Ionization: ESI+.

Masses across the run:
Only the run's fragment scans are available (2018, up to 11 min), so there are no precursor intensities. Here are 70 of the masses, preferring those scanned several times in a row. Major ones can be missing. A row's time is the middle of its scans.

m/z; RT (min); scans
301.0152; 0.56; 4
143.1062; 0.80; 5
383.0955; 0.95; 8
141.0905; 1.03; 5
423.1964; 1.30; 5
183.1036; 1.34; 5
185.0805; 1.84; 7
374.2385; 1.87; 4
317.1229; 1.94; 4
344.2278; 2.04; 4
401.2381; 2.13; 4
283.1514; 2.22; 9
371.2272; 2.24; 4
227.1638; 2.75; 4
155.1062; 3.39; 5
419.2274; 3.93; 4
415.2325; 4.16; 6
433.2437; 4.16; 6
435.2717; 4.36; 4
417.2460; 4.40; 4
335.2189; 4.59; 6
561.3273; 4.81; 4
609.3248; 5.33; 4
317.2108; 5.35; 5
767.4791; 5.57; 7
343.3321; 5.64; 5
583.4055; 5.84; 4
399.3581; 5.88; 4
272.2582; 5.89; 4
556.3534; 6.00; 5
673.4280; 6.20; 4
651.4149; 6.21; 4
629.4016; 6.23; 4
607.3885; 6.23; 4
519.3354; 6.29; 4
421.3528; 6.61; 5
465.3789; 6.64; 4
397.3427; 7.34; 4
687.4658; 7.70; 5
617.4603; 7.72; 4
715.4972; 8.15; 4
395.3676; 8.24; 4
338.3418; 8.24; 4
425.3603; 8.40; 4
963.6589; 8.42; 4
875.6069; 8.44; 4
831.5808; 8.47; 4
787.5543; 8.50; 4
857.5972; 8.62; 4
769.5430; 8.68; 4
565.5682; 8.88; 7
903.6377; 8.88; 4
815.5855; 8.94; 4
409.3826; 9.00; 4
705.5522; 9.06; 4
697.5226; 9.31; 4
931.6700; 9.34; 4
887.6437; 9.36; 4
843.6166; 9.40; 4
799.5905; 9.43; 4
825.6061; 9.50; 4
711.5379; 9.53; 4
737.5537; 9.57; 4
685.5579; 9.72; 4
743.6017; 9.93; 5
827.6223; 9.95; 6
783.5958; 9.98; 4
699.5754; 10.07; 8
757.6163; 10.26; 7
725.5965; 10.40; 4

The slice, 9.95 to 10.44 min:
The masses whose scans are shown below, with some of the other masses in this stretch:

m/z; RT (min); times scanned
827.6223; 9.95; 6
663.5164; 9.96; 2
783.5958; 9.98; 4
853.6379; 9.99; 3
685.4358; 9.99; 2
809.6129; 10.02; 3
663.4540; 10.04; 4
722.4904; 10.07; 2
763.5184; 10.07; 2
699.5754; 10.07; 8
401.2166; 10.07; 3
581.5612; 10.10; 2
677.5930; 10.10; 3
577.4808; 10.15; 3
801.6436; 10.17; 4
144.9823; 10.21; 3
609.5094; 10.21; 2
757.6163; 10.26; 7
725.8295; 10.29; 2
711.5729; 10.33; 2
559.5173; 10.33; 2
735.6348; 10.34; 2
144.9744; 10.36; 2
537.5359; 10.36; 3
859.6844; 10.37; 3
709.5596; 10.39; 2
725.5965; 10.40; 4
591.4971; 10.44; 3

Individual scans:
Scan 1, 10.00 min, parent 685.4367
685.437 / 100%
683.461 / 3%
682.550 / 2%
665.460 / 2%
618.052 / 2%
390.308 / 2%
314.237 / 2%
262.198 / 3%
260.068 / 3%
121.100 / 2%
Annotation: The ion is C42H63NaO4P+. Another ion of the same compound would help confirm this.

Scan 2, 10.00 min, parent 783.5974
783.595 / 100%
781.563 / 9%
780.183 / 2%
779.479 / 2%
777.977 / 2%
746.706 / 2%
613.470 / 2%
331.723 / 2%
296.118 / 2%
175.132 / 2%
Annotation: Not annotated.

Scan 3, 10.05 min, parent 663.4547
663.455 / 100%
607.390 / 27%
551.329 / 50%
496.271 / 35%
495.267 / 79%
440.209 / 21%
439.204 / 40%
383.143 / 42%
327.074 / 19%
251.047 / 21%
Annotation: Likely Tris(2,4-di-tert-butylphenyl)phosphate, CC(C)(C)c1ccc(OP(=O)(Oc2ccc(C(C)(C)C)cc2C(C)(C)C)Oc2ccc(C(C)(C)C)cc2C(C)(C)C)c(C(C)(C)C)c1 (C42H63O4P, [M+H]+).

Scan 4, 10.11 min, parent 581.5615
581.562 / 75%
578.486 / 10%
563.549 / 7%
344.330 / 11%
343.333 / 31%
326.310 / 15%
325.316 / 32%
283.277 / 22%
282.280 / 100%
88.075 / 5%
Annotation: Ion formula probably C36H73N2O3+. This scan alone may not settle the call.

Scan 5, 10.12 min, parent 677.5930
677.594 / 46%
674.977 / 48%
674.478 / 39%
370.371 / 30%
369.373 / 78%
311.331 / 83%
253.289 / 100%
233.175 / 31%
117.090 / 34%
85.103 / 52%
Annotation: Unknown.

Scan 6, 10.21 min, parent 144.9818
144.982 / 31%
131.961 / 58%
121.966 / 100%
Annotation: Ion formula probably C2H7ClO3P+. This scan alone may not settle the call. Some main peaks are unassigned, so the spectrum may be mixed.

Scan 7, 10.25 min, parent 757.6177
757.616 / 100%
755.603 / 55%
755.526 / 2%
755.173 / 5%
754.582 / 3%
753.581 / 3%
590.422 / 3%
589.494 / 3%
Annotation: Ion formula probably C43H86N2O6P+. This scan alone may not settle the call.

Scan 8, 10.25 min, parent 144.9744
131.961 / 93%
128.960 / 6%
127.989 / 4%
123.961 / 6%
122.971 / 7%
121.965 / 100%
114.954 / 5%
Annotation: Likely inorganic or metal-containing ion. This scan alone may not settle the call.

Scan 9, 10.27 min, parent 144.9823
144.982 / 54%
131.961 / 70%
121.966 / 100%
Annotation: Likely inorganic or metal-containing ion.

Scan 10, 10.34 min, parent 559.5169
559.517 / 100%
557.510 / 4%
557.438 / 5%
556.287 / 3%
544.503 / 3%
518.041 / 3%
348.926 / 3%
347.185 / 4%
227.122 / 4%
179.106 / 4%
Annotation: Ion formula probably C34H68N2NaO2+. Another ion of the same compound would help confirm this.

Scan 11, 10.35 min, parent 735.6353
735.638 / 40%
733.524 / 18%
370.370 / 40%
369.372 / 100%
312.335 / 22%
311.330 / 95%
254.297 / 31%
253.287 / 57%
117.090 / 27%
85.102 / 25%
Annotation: No annotation.

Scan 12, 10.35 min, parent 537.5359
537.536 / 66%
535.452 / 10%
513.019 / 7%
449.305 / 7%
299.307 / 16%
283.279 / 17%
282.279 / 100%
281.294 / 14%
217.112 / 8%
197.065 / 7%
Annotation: Likely formula C34H68N2O2 ([M+H]+, ion C34H69N2O2+).
Structure candidates for C34H68N2O2 [M+H]+, most likely first:
- N-[2-(hexadecanoylamino)ethyl]hexadecanamide, CCCCCCCCCCCCCCCC(=O)NCCNC(=O)CCCCCCCCCCCCCCC: 0.38
- 2-hexyl-N-[2-(2-hexyldecanoylamino)ethyl]decanamide, CCCCCCCCC(CCCCCC)C(=O)NCCNC(=O)C(CCCCCC)CCCCCCCC: 0.05
- not listed: 0.57
Peak assignments:
- 537.536: C34H69N2O2+ precursor
- 282.279: C18H36NO+
- 281.294: C18H37N2+

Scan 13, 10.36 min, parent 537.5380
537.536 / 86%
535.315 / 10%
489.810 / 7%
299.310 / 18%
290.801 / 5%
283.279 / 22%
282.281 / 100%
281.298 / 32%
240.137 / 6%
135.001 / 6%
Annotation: Ion formula probably C34H69N2O2+. This scan alone may not settle the call.

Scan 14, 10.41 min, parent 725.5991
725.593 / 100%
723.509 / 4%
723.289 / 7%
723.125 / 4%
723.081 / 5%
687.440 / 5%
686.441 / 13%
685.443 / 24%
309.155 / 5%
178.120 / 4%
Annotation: Not annotated.

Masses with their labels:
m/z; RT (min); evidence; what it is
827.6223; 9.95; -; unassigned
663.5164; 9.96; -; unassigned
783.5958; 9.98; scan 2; unassigned
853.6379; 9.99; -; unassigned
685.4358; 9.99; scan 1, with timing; probably [M+Na]+ of the molecule that gives 663.4540 (likely Tris(2,4-di-tert-butylphenyl)phosphate), usually a lab contaminant
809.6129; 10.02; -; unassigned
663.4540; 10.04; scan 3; likely Tris(2,4-di-tert-butylphenyl)phosphate, C42H63O4P [M+H]+, usually a lab contaminant
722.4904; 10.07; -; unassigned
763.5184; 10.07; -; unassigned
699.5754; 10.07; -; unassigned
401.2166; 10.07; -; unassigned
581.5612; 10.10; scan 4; tentatively C36H73N2O3+
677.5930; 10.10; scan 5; unassigned
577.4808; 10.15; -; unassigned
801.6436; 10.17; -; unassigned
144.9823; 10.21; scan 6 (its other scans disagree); tentatively C2H7ClO3P+ (the spectrum may be mixed)
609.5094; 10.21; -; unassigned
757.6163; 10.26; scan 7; tentatively C43H86N2O6P+
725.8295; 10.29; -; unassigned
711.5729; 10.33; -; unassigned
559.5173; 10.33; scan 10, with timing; probably [M+Na]+ of the molecule that gives 537.5359 (C34H68N2O2)
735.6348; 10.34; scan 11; unassigned
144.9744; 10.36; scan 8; probably an inorganic or metal-containing ion
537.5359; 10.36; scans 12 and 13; probably C34H68N2O2 [M+H]+
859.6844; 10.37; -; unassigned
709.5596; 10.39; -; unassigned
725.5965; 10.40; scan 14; unassigned
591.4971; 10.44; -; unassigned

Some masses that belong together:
- At 10.04 min, 2 masses probably come from one molecule, likely Tris(2,4-di-tert-butylphenyl)phosphate (C42H63O4P), usually a lab contaminant: 663.4540 [M+H]+ and 685.4358 [M+Na]+.
- At 10.36 min, 2 masses probably come from one molecule, C34H68N2O2: 537.5359 [M+H]+ and 559.5173 [M+Na]+.